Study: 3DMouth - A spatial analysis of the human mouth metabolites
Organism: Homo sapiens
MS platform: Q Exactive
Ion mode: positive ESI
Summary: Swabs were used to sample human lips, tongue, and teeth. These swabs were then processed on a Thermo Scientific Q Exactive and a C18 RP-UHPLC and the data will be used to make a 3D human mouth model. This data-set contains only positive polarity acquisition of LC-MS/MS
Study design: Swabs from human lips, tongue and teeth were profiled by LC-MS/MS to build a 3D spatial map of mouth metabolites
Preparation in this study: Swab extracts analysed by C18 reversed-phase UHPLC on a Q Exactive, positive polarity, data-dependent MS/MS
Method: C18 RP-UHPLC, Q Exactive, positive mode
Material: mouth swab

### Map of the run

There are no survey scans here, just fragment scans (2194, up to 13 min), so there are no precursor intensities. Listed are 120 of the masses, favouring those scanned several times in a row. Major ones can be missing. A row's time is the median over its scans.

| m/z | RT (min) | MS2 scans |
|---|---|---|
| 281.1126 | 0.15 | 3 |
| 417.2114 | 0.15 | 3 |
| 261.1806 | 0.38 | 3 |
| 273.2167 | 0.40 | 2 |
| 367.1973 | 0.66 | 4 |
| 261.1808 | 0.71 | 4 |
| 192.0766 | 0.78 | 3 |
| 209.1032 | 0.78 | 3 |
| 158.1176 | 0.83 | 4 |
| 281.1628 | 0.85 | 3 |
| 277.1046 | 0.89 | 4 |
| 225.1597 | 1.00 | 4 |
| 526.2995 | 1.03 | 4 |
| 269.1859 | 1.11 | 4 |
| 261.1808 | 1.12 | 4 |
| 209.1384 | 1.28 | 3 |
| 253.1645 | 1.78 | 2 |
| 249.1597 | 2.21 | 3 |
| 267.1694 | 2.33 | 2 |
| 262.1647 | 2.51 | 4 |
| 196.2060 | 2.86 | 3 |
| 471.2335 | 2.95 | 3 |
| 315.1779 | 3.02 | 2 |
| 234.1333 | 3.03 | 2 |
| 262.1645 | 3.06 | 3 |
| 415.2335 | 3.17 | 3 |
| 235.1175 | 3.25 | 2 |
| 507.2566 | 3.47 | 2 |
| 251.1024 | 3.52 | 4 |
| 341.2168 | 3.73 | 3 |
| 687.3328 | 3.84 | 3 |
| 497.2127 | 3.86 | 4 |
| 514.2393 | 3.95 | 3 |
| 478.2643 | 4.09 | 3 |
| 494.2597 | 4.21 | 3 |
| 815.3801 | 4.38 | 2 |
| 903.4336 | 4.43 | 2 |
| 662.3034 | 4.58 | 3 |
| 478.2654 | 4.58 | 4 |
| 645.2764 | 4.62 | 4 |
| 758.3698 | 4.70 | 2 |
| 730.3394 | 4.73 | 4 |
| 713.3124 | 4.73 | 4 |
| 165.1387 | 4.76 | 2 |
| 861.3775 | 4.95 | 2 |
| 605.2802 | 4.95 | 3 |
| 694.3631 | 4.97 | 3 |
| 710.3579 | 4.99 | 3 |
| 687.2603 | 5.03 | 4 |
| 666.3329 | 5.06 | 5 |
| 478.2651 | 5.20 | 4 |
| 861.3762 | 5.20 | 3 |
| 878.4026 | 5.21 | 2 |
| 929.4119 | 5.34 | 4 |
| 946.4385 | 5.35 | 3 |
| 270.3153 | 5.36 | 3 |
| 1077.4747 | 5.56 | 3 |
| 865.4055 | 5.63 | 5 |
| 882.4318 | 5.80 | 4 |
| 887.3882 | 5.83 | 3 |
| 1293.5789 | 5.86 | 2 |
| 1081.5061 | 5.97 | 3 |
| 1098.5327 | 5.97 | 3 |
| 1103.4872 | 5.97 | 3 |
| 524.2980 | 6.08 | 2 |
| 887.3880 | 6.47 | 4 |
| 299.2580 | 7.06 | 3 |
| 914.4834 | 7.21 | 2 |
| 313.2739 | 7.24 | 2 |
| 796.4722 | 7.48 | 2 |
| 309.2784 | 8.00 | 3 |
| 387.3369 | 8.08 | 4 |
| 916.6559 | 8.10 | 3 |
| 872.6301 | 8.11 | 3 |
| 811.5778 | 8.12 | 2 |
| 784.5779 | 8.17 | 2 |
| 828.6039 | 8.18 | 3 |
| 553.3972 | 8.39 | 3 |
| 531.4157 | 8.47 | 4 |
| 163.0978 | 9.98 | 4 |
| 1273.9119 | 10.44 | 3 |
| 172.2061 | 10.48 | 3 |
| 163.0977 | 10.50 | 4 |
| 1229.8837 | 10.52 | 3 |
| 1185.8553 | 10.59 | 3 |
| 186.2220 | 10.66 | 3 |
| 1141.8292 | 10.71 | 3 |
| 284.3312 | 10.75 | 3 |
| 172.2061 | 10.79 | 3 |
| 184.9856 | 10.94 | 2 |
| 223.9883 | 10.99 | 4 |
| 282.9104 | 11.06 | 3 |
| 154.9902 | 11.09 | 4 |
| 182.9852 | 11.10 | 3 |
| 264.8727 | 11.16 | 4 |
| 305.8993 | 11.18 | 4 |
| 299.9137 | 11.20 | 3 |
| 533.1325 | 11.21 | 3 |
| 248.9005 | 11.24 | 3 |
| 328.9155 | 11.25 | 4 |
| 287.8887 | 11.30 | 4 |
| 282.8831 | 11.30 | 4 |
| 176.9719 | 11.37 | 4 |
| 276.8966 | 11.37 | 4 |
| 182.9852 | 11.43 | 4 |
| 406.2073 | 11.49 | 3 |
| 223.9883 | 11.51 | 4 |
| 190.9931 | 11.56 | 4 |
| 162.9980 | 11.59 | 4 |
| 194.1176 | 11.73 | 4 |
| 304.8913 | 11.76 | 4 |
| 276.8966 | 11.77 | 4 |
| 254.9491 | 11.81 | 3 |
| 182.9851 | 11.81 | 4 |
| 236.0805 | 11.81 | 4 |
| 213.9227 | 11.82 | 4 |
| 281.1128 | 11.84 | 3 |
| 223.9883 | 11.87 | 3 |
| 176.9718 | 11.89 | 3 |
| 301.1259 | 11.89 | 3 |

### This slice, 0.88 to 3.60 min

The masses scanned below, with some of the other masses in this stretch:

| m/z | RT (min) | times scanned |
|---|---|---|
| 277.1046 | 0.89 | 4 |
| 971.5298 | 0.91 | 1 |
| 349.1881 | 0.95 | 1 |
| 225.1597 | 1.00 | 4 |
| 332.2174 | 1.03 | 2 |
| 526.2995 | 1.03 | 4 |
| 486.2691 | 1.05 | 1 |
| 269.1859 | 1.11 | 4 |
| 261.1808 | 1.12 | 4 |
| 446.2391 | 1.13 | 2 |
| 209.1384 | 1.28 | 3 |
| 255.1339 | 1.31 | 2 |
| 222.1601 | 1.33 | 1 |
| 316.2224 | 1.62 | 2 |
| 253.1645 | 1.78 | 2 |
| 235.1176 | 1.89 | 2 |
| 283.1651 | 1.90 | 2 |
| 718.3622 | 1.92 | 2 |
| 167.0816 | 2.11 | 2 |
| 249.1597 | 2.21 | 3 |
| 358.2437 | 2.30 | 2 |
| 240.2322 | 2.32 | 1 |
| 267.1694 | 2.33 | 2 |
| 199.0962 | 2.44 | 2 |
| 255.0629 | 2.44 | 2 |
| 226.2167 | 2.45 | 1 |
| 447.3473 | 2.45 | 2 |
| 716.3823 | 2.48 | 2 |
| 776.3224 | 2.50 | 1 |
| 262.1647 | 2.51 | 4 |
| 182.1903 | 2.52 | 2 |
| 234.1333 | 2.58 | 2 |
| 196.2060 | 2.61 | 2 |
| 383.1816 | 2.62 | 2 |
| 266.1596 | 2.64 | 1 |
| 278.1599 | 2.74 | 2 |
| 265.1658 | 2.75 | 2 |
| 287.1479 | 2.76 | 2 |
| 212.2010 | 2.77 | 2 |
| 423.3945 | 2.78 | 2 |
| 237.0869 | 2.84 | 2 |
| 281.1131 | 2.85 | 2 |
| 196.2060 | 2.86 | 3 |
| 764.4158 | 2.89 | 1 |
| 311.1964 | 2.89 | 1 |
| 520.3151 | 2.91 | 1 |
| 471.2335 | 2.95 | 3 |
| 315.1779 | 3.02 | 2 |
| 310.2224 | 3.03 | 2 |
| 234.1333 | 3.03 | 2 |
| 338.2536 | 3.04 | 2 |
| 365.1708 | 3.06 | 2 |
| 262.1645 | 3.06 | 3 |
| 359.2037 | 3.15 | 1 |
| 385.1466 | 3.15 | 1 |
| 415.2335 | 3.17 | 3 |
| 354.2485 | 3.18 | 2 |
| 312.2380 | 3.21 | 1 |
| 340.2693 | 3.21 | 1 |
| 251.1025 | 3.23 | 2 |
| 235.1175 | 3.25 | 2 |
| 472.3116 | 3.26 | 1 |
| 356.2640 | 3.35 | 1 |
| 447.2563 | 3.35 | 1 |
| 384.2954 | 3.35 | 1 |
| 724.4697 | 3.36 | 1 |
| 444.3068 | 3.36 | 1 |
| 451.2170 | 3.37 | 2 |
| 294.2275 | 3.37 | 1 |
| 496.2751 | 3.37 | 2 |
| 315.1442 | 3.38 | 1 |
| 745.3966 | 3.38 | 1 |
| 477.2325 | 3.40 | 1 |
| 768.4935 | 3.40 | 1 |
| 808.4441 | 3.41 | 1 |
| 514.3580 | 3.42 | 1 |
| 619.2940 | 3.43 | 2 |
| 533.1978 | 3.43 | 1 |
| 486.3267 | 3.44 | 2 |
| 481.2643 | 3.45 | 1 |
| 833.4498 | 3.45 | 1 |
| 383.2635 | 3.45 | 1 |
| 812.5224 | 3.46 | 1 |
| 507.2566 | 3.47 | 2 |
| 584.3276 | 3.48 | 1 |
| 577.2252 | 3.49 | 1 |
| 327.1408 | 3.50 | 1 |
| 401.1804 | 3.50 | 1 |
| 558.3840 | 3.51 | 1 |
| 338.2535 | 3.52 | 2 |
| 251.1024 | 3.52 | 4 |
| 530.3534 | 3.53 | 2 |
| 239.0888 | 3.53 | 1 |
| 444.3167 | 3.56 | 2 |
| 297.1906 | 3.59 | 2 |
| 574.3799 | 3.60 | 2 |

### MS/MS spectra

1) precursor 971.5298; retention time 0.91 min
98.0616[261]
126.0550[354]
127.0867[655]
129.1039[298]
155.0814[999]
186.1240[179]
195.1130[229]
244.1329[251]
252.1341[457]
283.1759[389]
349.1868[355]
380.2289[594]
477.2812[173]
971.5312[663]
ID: Ion formula probably C45H71N12O12+. Confidence 0.70.
Candidates for C45H70N12O12 [M+H]+, with the chance of each: NCCCCC(NC(=O)CNC(=O)C1CCCN1C(=O)C1CCCN1C(=O)C1CCCN1C(=O)C1CCCN1C(=O)C1CCCN1C(=O)CN)C(=O)N1CCCC1C(=O)NC(CCC(N)=O)C(=O)O (in silico) 0.11; not listed 0.89
Fragment ions: m/z 971.5312 precursor; m/z 252.1341 C12H18N3O3+; m/z 244.1329 C15H18NO2+; m/z 195.1130 C10H15N2O2+; m/z 186.1240 C8H16N3O2+; m/z 127.0867 C6H11N2O+; m/z 126.0550 C6H8NO2+

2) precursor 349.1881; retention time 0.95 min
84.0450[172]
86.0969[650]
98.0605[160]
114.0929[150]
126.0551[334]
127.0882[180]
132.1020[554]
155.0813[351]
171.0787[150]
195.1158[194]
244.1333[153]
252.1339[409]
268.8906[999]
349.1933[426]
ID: Fragments with one fitting formula: 98.0605 C5H8NO+, 86.0969 C5H12N+, 84.0450 C4H6NO+. Commonly read as 86.0969 (leucine or isoleucine immonium), 84.0450 (glutamate or glutamine fragment), though other structures fit.

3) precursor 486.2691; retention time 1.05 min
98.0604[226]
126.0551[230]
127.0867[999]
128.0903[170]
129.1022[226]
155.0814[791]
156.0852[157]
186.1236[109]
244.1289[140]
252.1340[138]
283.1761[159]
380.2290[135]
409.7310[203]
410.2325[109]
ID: Fragments with one fitting formula: 98.0604 C5H8NO+.

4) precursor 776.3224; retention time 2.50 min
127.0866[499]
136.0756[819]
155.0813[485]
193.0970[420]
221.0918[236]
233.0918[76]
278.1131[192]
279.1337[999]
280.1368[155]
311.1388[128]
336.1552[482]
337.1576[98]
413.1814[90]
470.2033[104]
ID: Ion C38H46N7O11+, likely [M+H]+ of C38H45N7O11; structure open. Confidence 0.79.
Candidates for C38H45N7O11 [M+H]+, with the chance of each: NCC(=O)NC(Cc1ccc(O)cc1)C(=O)NCC(=O)NC(Cc1ccc(O)cc1)C(=O)NCC(=O)N1CCCC1C(=O)NC(Cc1ccc(O)cc1)C(=O)O (in silico) 0.08; NC(Cc1ccc(O)cc1)C(=O)NCC(=O)NCC(=O)NC(Cc1ccc(O)cc1)C(=O)NCC(=O)N1CCCC1C(=O)NC(Cc1ccc(O)cc1)C(=O)O (in silico) 0.06; not listed 0.86
Fragment ions: m/z 336.1552 C16H22N3O5+; m/z 311.1388 C18H19N2O3+; m/z 279.1337 C14H19N2O4+; m/z 233.0918 C12H13N2O3+; m/z 221.0918 C11H13N2O3+; m/z 193.0970 C10H13N2O2+; m/z 136.0756 C8H10NO+; m/z 127.0866 C6H11N2O+

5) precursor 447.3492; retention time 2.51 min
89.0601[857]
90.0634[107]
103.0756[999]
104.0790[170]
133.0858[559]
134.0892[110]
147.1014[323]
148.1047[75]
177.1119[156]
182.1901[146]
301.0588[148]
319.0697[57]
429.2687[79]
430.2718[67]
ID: Fragments with one fitting formula: 103.0756 C5H11O2+, 89.0601 C4H9O2+. Commonly read as 89.0601 (polyethylene glycol unit), though other structures fit.

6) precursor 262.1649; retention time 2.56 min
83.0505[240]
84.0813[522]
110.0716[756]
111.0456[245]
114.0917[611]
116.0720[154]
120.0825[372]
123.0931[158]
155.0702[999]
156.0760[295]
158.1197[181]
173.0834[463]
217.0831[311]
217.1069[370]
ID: Ion formula probably C12H24NO5+. This scan alone may not settle the call.

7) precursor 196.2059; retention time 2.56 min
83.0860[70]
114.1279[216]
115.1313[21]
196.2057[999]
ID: Likely N,N-Dicyclohexylmethylamine, CN(C1CCCCC1)C1CCCCC1 (C13H25N, [M+H]+). Confidence 0.88.
Candidates for C13H25N [M+H]+, with the chance of each: N,N-Dicyclohexylmethylamine, CN(C1CCCCC1)C1CCCCC1 0.88; N-hept-6-enylcyclohexanamine, C=CCCCCCNC1CCCCC1 0.05; not listed 0.07
Fragment ions: m/z 196.2057 precursor; m/z 114.1279 C7H16N+ from *N(C)C1CCCCC1; m/z 83.0860 C6H11+ from *C1CCCCC1

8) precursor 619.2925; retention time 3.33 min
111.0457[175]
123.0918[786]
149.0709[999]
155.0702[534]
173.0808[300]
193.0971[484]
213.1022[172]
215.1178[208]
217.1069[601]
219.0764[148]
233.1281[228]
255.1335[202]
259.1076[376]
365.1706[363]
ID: Fragments with one fitting formula: 123.0918 C7H11N2+.

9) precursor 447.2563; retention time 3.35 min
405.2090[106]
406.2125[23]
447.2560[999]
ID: Ion C20H40NaO9+, likely [M+Na]+ of C20H40O9; structure open. Another ion of the same compound would help confirm this. Confidence 0.87.
Fragment ions: m/z 447.2560 precursor; m/z 405.2090 C17H34NaO9+ (C3H6 lost)

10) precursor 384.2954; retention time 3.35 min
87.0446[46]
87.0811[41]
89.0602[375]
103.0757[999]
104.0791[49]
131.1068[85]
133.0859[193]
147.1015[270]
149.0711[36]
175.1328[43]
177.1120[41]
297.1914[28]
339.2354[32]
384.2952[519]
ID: Ion C18H42NO7+, likely [M+NH4]+ of C18H38O7; structure open. Confidence 0.88. Likely class: Organooxygen compounds.
Candidates for C18H38O7 [M+NH4]+, with the chance of each: CCCCCOCCOCCOCCOCCOCCOCCOC 0.18; CCC(C)COCCOCCOCCOCCOCCOCCOC 0.14; CC(C)OCCOCCOCCOCCOCCOCCOC(C)C 0.06; COCCOCCOCCOCCOCCOCCOCCC(C)C 0.05; not listed 0.57
Fragment ions: m/z 384.2952 precursor; m/z 177.1120 C8H17O4+; m/z 175.1328 C9H19O3+; m/z 147.1015 C7H15O3+; m/z 133.0859 C6H13O3+; m/z 131.1068 C7H15O2+; m/z 103.0757 C5H11O2+; m/z 89.0602 C4H9O2+; m/z 87.0811 C5H11O+; m/z 87.0446 C4H7O2+

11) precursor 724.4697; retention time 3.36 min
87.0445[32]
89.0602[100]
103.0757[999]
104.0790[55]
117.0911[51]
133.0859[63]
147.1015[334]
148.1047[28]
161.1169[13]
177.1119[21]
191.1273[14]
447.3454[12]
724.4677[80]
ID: [M+NH4]+ of C32H66O16; best candidate, uncertain: COCCOCCOCCOCCOCCOCCOCCOCCOCCOCCOCCOCCOCCOCCOCCOC. Confidence 0.67. Likely class: Organooxygen compounds.
Candidates for C32H66O16 [M+NH4]+, with the chance of each: COCCOCCOCCOCCOCCOCCOCCOCCOCCOCCOCCOCCOCCOCCOCCOC 0.67; not listed 0.33
Fragment ions: m/z 724.4677 precursor; m/z 147.1015 C7H15O3+; m/z 133.0859 C6H13O3+; m/z 117.0911 C6H13O2+; m/z 103.0757 C5H11O2+; m/z 89.0602 C4H9O2+

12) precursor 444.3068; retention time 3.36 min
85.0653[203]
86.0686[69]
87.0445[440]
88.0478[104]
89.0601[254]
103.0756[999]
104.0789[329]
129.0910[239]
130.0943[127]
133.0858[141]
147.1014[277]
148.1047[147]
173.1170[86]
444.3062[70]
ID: Ion formula probably C20H44NO9+. The selected precursor is its M+2 isotope peak. Confidence 0.68.

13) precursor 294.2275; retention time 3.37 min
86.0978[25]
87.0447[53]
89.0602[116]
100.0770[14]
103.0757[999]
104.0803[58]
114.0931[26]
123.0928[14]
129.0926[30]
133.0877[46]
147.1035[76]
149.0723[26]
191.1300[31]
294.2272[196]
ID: Ion formula probably C14H32NO5+. Confidence 0.77.
Fragment ions: m/z 294.2272 precursor; m/z 103.0757 C5H11O2+; m/z 89.0602 C4H9O2+; m/z 87.0447 C4H7O2+

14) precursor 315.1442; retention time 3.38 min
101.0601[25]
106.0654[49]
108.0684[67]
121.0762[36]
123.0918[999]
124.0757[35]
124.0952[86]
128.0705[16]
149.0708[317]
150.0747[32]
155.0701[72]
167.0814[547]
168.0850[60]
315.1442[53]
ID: Ion formula probably C15H23O7+. Another ion of the same compound would help confirm this. Some main peaks are unassigned, so the spectrum may be mixed.

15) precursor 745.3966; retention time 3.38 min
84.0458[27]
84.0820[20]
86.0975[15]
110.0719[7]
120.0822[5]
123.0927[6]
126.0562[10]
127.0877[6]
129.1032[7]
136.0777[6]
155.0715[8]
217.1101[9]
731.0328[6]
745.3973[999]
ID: Comes out with scan 11, and together they fit one molecule, C32H66O16, as [M+NH4]+ there and [M+K]+ here. From this scan alone: Fragments with one fitting formula: 129.1032 C6H13N2O+, 127.0877 C6H11N2O+, 123.0927 C7H11N2+, 86.0975 C5H12N+. Commonly read as 86.0975 (leucine or isoleucine immonium), though other structures fit.

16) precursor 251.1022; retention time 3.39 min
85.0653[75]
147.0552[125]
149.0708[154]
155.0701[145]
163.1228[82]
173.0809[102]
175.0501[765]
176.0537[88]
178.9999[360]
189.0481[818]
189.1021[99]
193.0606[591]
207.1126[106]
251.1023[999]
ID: Ion C12H15N2O4+, likely [M+H]+ of C12H14N2O4; structure open. Confidence 0.99.
Fragment ions: m/z 251.1023 precursor; m/z 207.1126 C11H15N2O2+ (CO2 lost); m/z 193.0606 C9H9N2O3+ (C3H6O lost); m/z 189.1021 C11H13N2O+ (CH2O3 lost); m/z 175.0501 C9H7N2O2+ (C3H8O2 lost); m/z 163.1228 C10H15N2+ (C2O4 lost); m/z 149.0708 C8H9N2O+; m/z 147.0552 C8H7N2O+; m/z 85.0653 C5H9O+

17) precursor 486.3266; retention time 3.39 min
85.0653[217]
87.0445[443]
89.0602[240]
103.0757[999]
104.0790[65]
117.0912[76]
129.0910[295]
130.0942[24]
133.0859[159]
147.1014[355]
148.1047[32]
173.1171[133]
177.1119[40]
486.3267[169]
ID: [M+NH4]+ of C22H44O10; best candidate, uncertain: C=CCOCCOCCOCCOCCOCCOCCOCCOCCOCCOC. Confidence 0.61. Likely class: Organooxygen compounds.
Candidates for C22H44O10 [M+NH4]+, with the chance of each: C=CCOCCOCCOCCOCCOCCOCCOCCOCCOCCOC 0.61; not listed 0.39
Fragment ions: m/z 486.3267 precursor; m/z 177.1119 C8H17O4+; m/z 173.1171 C9H17O3+; m/z 147.1014 C7H15O3+; m/z 133.0859 C6H13O3+; m/z 129.0910 C7H13O2+; m/z 117.0912 C6H13O2+; m/z 103.0757 C5H11O2+; m/z 89.0602 C4H9O2+; m/z 87.0445 C4H7O2+; m/z 85.0653 C5H9O+

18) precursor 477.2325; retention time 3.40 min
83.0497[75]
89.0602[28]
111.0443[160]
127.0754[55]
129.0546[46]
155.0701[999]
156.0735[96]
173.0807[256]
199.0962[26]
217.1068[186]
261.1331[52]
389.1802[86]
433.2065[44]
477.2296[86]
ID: Ion C22H37O11+, likely [M+H]+ of C22H36O11; structure open. Confidence 0.79.
Candidates for C22H36O11 [M+H]+, with the chance of each: O=C1CCCCC(=O)OCCOCCOC(=O)CCCCC(=O)OCCOCCOCCO1 (in silico) 0.20; not listed 0.80
Fragment ions: m/z 477.2296 precursor; m/z 433.2065 C20H33O10+ (C2H4O lost); m/z 389.1802 C18H29O9+ (C4H8O2 lost); m/z 261.1331 C12H21O6+; m/z 217.1068 C10H17O5+; m/z 129.0546 C6H9O3+; m/z 127.0754 C7H11O2+; m/z 111.0443 C6H7O2+; m/z 83.0497 C5H7O+

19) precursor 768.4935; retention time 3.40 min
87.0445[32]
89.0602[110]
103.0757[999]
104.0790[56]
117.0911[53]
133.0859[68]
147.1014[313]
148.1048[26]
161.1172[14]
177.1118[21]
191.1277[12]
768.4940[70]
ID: [M+NH4]+ of C34H70O17; best candidate, uncertain: COCCOCCOCCOCCOCCOCCOCCOCCOCCOCCOCCOCCOCCOCCOCCOCCOC. Confidence 0.64. Likely class: Organooxygen compounds.
Candidates for C34H70O17 [M+NH4]+, with the chance of each: COCCOCCOCCOCCOCCOCCOCCOCCOCCOCCOCCOCCOCCOCCOCCOCCOC 0.64; not listed 0.36
Fragment ions: m/z 768.4940 precursor; m/z 147.1014 C7H15O3+; m/z 133.0859 C6H13O3+; m/z 117.0911 C6H13O2+; m/z 103.0757 C5H11O2+; m/z 89.0602 C4H9O2+

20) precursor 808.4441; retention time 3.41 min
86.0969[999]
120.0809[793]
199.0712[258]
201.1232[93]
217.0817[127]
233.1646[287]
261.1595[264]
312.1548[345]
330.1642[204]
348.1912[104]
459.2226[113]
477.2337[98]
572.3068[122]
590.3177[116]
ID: Ion C38H62N7O12+, likely [M+H]+ of C38H61N7O12; structure open. Confidence 0.87.
Fragment ions: m/z 261.1595 C15H21N2O2+; m/z 233.1646 C14H21N2O+; m/z 217.0817 C8H13N2O5+; m/z 201.1232 C9H17N2O3+; m/z 199.0712 C8H11N2O4+; m/z 120.0809 C8H10N+; m/z 86.0969 C5H12N+

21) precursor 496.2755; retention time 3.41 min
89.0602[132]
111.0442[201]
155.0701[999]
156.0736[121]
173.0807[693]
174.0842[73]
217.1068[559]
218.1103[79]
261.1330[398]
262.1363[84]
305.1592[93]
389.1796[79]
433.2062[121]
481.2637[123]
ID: Ion C22H42NO11+, likely [M+NH4]+ of C22H38O11; structure open. Confidence 0.83.
Fragment ions: m/z 433.2062 C20H33O10+; m/z 305.1592 C14H25O7+; m/z 261.1330 C12H21O6+; m/z 217.1068 C10H17O5+; m/z 111.0442 C6H7O2+; m/z 89.0602 C4H9O2+

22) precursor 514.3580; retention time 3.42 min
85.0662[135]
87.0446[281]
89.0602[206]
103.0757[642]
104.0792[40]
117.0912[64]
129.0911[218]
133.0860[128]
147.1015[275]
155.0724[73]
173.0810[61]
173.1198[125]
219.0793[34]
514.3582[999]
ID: Fragments with one fitting formula: 103.0757 C5H11O2+, 89.0602 C4H9O2+, 87.0446 C4H7O2+. Commonly read as 89.0602 (polyethylene glycol unit), though other structures fit.

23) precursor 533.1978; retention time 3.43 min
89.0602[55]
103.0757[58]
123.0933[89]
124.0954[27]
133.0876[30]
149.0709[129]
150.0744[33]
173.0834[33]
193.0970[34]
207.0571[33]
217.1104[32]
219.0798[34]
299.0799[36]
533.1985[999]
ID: Fragments with one fitting formula: 103.0757 C5H11O2+, 89.0602 C4H9O2+. Commonly read as 89.0602 (polyethylene glycol unit), though other structures fit.

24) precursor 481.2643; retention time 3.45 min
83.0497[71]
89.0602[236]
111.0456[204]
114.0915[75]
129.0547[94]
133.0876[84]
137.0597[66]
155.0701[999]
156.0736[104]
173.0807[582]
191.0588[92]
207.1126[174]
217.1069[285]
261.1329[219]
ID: Ion C22H41O11+, likely [M+H]+ of C22H40O11; structure open. Confidence 0.90.
Candidates, with the chance of each: O=C1CCCCC(=O)OCCOCCOCCOCCOCCOCCOCCOCCO1 as [M+H]+ (in silico) 0.09; O=C(CCCCC(=O)OCCOCCOCCOCCO)OCCOCCOCCOCCO as [M+H-H2O]+ 0.04; not listed 0.87
Fragment ions: m/z 261.1329 C12H21O6+; m/z 217.1069 C10H17O5+; m/z 137.0597 C8H9O2+; m/z 129.0547 C6H9O3+; m/z 89.0602 C4H9O2+; m/z 83.0497 C5H7O+

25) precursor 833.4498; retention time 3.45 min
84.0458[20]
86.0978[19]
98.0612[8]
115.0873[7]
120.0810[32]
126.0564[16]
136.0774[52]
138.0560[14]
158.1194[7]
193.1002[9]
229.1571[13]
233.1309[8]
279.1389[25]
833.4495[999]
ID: Fragments with one fitting formula: 138.0560 C7H8NO2+, 120.0810 C8H10N+, 115.0873 C5H11N2O+. Commonly read as 120.0810 (phenylalanine immonium), though other structures fit.

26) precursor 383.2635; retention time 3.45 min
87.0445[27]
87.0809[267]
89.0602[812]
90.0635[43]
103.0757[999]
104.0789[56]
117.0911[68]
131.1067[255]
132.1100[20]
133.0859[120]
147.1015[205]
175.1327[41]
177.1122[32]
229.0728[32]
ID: [M+H]+ of C18H38O8; best candidate, uncertain: CCCOCCOCCOCCOCCOCCOCCOCCOC. Confidence 0.52. Likely class: Organooxygen compounds.
Candidates for C18H38O8 [M+H]+, with the chance of each: CCCOCCOCCOCCOCCOCCOCCOCCOC 0.52; COCCOCCOCCOCCOCCOCCOCCOC(C)C 0.13; not listed 0.35
Fragment ions: m/z 175.1327 C9H19O3+; m/z 147.1015 C7H15O3+; m/z 133.0859 C6H13O3+; m/z 131.1067 C7H15O2+; m/z 117.0911 C6H13O2+; m/z 103.0757 C5H11O2+; m/z 89.0602 C4H9O2+; m/z 87.0809 C5H11O+

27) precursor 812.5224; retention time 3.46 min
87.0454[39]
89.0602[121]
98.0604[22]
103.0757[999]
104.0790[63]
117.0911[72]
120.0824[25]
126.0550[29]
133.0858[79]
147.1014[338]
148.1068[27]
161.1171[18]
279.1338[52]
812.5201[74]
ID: [M+NH4]+ of C36H74O18; best candidate, uncertain: COCCOCCOCCOCCOCCOCCOCCOCCOCCOCCOCCOCCOCCOCCOCCOCCOCCOC. Confidence 0.58. Likely class: Organooxygen compounds.
Candidates for C36H74O18 [M+NH4]+, with the chance of each: COCCOCCOCCOCCOCCOCCOCCOCCOCCOCCOCCOCCOCCOCCOCCOCCOCCOC 0.58; COCCOCCOCCOCCOCCOCC(COCCOCCOCCOCCOCCOC)OCCOCCOCCOCCOCCOC 0.05; not listed 0.37
Fragment ions: m/z 812.5201 precursor; m/z 147.1014 C7H15O3+; m/z 133.0858 C6H13O3+; m/z 117.0911 C6H13O2+; m/z 103.0757 C5H11O2+; m/z 89.0602 C4H9O2+

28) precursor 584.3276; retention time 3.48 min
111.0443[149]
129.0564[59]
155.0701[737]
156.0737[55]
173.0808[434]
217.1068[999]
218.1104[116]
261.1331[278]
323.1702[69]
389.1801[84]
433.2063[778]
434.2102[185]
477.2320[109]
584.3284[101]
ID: Ion C26H50NO13+, likely [M+NH4]+ of C26H46O13; structure open. Confidence 0.71.
Candidates for C26H46O13 [M+NH4]+, with the chance of each: CCOCCOCCOC(=O)CCCCC(=O)OCCOCCOC(=O)CCCCC(=O)OCCOCCO (in silico) 0.12; not listed 0.88
Fragment ions: m/z 584.3284 precursor; m/z 323.1702 C14H27O8+; m/z 261.1331 C12H21O6+; m/z 217.1068 C10H17O5+; m/z 111.0443 C6H7O2+

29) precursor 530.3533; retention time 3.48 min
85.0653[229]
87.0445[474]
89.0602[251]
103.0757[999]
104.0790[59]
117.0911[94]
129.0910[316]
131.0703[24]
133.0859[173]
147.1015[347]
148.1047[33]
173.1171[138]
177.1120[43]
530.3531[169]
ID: [M+NH4]+ of C24H48O11; best candidate, uncertain: C=CCOCCOCCOCCOCCOCCOCCOCCOCCOCCOCCOC. Confidence 0.53.
Candidates for C24H48O11 [M+NH4]+, with the chance of each: C=CCOCCOCCOCCOCCOCCOCCOCCOCCOCCOCCOC 0.53; C=COCCCOCCOCCOCCOCCOCCOCCOCCOCCOCCOC 0.03; not listed 0.44
Fragment ions: m/z 530.3531 precursor; m/z 177.1120 C8H17O4+; m/z 173.1171 C9H17O3+; m/z 147.1015 C7H15O3+; m/z 133.0859 C6H13O3+; m/z 129.0910 C7H13O2+; m/z 117.0911 C6H13O2+; m/z 103.0757 C5H11O2+; m/z 89.0602 C4H9O2+; m/z 87.0445 C4H7O2+; m/z 85.0653 C5H9O+

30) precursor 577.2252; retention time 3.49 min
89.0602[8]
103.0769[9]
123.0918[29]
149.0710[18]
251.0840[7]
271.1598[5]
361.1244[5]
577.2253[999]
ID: The ion is C24H42KO13+. Another ion of the same compound would help confirm this.

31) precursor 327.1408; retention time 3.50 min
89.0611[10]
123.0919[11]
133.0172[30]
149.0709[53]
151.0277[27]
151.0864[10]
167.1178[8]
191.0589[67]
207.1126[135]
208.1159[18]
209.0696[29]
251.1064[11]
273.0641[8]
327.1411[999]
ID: Probably not a sample metabolite as such: calcium adduct ion, CaC14H27N2O2S+. Confidence 0.51.

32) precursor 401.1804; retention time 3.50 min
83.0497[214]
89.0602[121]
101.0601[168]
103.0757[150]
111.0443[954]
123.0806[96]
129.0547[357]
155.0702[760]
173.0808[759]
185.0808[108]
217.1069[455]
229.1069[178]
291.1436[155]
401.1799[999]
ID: Probably not a sample metabolite as such: magnesium adduct ion, MgC13H33N2O8S+. Confidence 0.63.

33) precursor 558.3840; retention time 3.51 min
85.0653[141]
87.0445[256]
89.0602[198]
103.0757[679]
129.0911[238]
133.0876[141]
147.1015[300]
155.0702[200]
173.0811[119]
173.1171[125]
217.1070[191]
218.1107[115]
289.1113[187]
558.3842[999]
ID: Ion C26H56NO11+, likely [M+NH4]+ of C26H52O11; structure open. This scan alone may not settle the call. Confidence 0.77.
Candidates, with the chance of each: COCCOCCOCCOCCOCCOCCOCCOCCOCCCCC(=O)OC(C)(C)C as [M+NH4]+ (in silico) 0.06; CCCNCCOCCOCCOCCOCCOCCOCCOCCOCCOCCOCCOC as [M+H]+ 0.05; not listed 0.89
Fragment ions: m/z 558.3842 precursor; m/z 218.1107 C17H14+•; m/z 217.1070 C10H17O5+; m/z 173.1171 C9H17O3+; m/z 147.1015 C7H15O3+; m/z 129.0911 C7H13O2+; m/z 103.0757 C5H11O2+; m/z 89.0602 C4H9O2+; m/z 87.0445 C4H7O2+; m/z 85.0653 C5H9O+

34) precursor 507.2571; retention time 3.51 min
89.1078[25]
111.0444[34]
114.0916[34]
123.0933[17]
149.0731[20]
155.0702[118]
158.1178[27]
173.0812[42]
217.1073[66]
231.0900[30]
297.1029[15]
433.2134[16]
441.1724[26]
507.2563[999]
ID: Comes out with scan 17, and together they fit one molecule, C22H44O10, as [M+NH4]+ there and [M+K]+ here. The ion is then C22H44KO10+.
Fragment ions: m/z 507.2563 precursor; m/z 217.1073 C10H17O5+; m/z 149.0731 C8H14K+; m/z 111.0444 C6H7O2+

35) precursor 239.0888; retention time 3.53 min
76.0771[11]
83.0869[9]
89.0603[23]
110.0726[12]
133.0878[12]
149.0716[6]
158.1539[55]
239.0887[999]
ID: The ion is C10H16NaO5+. Another ion of the same compound would help confirm this.

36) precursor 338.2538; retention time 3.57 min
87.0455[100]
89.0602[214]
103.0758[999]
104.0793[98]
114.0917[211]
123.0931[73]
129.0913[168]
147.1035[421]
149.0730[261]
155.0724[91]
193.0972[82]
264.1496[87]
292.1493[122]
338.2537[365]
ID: Ion formula probably C16H36NO6+. Another ion of the same compound would help confirm this. Confidence 0.84.
Fragment ions: m/z 338.2537 precursor; m/z 129.0913 C7H13O2+; m/z 114.0917 C6H12NO+; m/z 103.0758 C5H11O2+; m/z 89.0602 C4H9O2+

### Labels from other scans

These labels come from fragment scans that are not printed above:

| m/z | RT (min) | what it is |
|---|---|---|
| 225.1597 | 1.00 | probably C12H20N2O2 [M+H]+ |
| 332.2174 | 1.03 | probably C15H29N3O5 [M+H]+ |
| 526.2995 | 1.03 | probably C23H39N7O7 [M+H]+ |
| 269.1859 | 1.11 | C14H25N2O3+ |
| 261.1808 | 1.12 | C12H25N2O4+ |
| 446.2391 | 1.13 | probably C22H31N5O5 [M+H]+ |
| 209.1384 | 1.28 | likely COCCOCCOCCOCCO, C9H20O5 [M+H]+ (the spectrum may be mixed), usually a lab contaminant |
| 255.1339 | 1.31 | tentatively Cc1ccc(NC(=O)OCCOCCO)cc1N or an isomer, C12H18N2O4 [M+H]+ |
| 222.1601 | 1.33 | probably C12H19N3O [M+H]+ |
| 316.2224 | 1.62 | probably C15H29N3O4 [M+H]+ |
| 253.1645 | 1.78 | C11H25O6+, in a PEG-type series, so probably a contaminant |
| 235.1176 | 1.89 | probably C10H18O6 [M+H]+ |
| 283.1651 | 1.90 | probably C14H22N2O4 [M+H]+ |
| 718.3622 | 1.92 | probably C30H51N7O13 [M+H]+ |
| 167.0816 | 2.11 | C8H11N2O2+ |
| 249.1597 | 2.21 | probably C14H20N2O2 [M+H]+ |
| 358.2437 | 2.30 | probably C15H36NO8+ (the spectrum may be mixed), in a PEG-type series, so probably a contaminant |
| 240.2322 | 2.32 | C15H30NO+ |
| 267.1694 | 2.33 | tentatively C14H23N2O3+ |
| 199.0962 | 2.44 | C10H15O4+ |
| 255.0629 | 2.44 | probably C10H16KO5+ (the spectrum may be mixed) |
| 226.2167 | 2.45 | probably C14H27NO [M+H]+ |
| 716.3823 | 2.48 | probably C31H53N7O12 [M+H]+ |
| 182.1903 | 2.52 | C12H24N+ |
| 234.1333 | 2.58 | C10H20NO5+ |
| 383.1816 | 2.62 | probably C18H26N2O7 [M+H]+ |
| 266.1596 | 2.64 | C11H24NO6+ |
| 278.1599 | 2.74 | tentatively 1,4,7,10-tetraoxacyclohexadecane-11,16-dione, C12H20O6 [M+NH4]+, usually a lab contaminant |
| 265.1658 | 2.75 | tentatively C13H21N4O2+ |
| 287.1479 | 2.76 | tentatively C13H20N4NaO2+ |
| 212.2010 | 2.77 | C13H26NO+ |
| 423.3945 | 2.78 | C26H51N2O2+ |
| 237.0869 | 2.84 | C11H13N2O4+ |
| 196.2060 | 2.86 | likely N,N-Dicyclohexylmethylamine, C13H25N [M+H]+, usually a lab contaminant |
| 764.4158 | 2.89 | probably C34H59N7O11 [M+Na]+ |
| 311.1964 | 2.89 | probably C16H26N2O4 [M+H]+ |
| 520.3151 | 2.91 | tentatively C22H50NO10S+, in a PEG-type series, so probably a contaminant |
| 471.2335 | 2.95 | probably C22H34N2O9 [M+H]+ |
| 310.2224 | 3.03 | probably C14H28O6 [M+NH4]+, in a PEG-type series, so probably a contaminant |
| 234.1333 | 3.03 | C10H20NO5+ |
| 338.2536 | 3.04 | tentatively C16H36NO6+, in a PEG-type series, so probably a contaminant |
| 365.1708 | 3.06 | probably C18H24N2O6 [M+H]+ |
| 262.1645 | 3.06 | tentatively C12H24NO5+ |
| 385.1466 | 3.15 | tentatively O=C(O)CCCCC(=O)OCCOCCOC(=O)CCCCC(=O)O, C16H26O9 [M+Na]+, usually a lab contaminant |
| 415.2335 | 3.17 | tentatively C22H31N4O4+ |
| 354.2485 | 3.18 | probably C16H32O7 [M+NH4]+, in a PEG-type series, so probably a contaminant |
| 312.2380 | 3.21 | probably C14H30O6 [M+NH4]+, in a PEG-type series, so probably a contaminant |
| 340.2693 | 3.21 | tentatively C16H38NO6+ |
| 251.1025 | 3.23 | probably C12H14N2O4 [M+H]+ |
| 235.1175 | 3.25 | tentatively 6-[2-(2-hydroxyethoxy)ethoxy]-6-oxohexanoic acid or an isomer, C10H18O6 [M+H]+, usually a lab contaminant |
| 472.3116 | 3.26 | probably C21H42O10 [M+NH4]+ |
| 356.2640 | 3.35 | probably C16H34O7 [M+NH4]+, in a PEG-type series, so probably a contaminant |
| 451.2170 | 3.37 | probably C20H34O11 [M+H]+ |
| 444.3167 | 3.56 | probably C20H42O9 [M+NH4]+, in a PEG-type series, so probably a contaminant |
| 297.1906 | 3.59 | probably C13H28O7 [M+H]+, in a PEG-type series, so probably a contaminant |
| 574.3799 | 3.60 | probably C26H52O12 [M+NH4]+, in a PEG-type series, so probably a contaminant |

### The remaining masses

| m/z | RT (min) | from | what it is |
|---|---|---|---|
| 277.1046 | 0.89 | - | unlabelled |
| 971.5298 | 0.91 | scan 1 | tentatively C45H71N12O12+ |
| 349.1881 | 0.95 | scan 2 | unlabelled |
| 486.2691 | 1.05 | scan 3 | unlabelled |
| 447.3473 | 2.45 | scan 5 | unlabelled |
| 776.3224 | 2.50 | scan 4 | probably C38H45N7O11 [M+H]+ |
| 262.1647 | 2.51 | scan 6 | tentatively C12H24NO5+ |
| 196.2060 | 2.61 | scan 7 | likely N,N-Dicyclohexylmethylamine, C13H25N [M+H]+, usually a lab contaminant |
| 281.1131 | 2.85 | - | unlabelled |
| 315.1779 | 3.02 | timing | probably [M+Na]+ of the molecule that gives 310.2224 (C14H28O6), in a PEG-type series, so probably a contaminant |
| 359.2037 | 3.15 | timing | probably [M+Na]+ of the molecule that gives 354.2485 (C16H32O7), in a PEG-type series, so probably a contaminant |
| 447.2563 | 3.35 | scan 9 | probably C20H40O9 [M+Na]+, in a PEG-type series, so probably a contaminant |
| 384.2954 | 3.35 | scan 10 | probably C18H38O7 [M+NH4]+ |
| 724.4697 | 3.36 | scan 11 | tentatively COCCOCCOCCOCCOCCOCCOCCOCCOCCOCCOCCOCCOCCOCCOCCOC, C32H66O16 [M+NH4]+, usually a lab contaminant |
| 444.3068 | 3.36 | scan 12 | perhaps an isotope peak of C20H44NO9+ |
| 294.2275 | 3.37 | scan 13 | tentatively C14H32NO5+, in a PEG-type series, so probably a contaminant |
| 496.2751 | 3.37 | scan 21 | probably C22H38O11 [M+NH4]+ |
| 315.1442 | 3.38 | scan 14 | tentatively C15H23O7+ (the spectrum may be mixed) |
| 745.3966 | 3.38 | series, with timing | probably [M+K]+ of the molecule that gives 724.4697 (C32H66O16), usually a lab contaminant |
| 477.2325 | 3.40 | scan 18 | probably C22H36O11 [M+H]+ |
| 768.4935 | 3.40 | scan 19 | tentatively COCCOCCOCCOCCOCCOCCOCCOCCOCCOCCOCCOCCOCCOCCOCCOCCOC, C34H70O17 [M+NH4]+, usually a lab contaminant |
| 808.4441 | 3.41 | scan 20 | probably C38H61N7O12 [M+H]+ |
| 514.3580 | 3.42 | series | probably an ethoxylated polymer, one of a series 44.026 Da apart in neutral mass |
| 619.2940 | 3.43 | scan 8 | unlabelled |
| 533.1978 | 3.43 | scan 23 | unlabelled |
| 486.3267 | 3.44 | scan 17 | tentatively C=CCOCCOCCOCCOCCOCCOCCOCCOCCOCCOC, C22H44O10 [M+NH4]+, usually a lab contaminant |
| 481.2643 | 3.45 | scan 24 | probably C22H40O11 [M+H]+ |
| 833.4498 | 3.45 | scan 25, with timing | probably [M+K]+ of the molecule that gives 812.5224 (C36H74O18), usually a lab contaminant |
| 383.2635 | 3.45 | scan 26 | tentatively CCCOCCOCCOCCOCCOCCOCCOCCOC, C18H38O8 [M+H]+, usually a lab contaminant |
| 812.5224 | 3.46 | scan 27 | tentatively COCCOCCOCCOCCOCCOCCOCCOCCOCCOCCOCCOCCOCCOCCOCCOCCOCCOC, C36H74O18 [M+NH4]+, usually a lab contaminant |
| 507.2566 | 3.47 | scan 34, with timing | probably [M+K]+ of the molecule that gives 486.3267 (tentatively C=CCOCCOCCOCCOCCOCCOCCOCCOCCOCCOC), usually a lab contaminant |
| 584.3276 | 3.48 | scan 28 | probably C26H46O13 [M+NH4]+ |
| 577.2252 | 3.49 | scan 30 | probably C24H42KO13+ |
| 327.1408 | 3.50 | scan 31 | probably a calcium adduct ion |
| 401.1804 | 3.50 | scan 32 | probably a magnesium adduct ion |
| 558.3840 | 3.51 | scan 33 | probably C26H52O11 [M+NH4]+, in a PEG-type series, so probably a contaminant |
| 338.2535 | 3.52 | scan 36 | tentatively C16H36NO6+, in a PEG-type series, so probably a contaminant |
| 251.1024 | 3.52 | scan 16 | probably C12H14N2O4 [M+H]+ |
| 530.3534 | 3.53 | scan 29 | tentatively C=CCOCCOCCOCCOCCOCCOCCOCCOCCOCCOCCOC, C24H48O11 [M+NH4]+, usually a lab contaminant |
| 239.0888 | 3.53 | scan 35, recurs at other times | probably C10H16NaO5+ (perhaps background, or a peak's tail) |

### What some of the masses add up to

- At 3.03 min, 2 masses probably come from one molecule, C14H28O6, in a PEG-type series, so probably a contaminant: 310.2224 [M+NH4]+ and 315.1779 [M+Na]+.
- At 3.18 min, 2 masses probably come from one molecule, C16H32O7, in a PEG-type series, so probably a contaminant: 354.2485 [M+NH4]+ and 359.2037 [M+Na]+.
- At 3.36 min, 2 masses probably come from one molecule, tentatively COCCOCCOCCOCCOCCOCCOCCOCCOCCOCCOCCOCCOCCOCCOCCOC (C32H66O16), usually a lab contaminant: 724.4697 [M+NH4]+ and 745.3966 [M+K]+.
- At 3.44 min, 2 masses probably come from one molecule, tentatively C=CCOCCOCCOCCOCCOCCOCCOCCOCCOCCOC (C22H44O10), usually a lab contaminant: 486.3267 [M+NH4]+ and 507.2566 [M+K]+.
- At 3.46 min, 2 masses probably come from one molecule, tentatively COCCOCCOCCOCCOCCOCCOCCOCCOCCOCCOCCOCCOCCOCCOCCOCCOCCOC (C36H74O18), usually a lab contaminant: 812.5224 [M+NH4]+ and 833.4498 [M+K]+.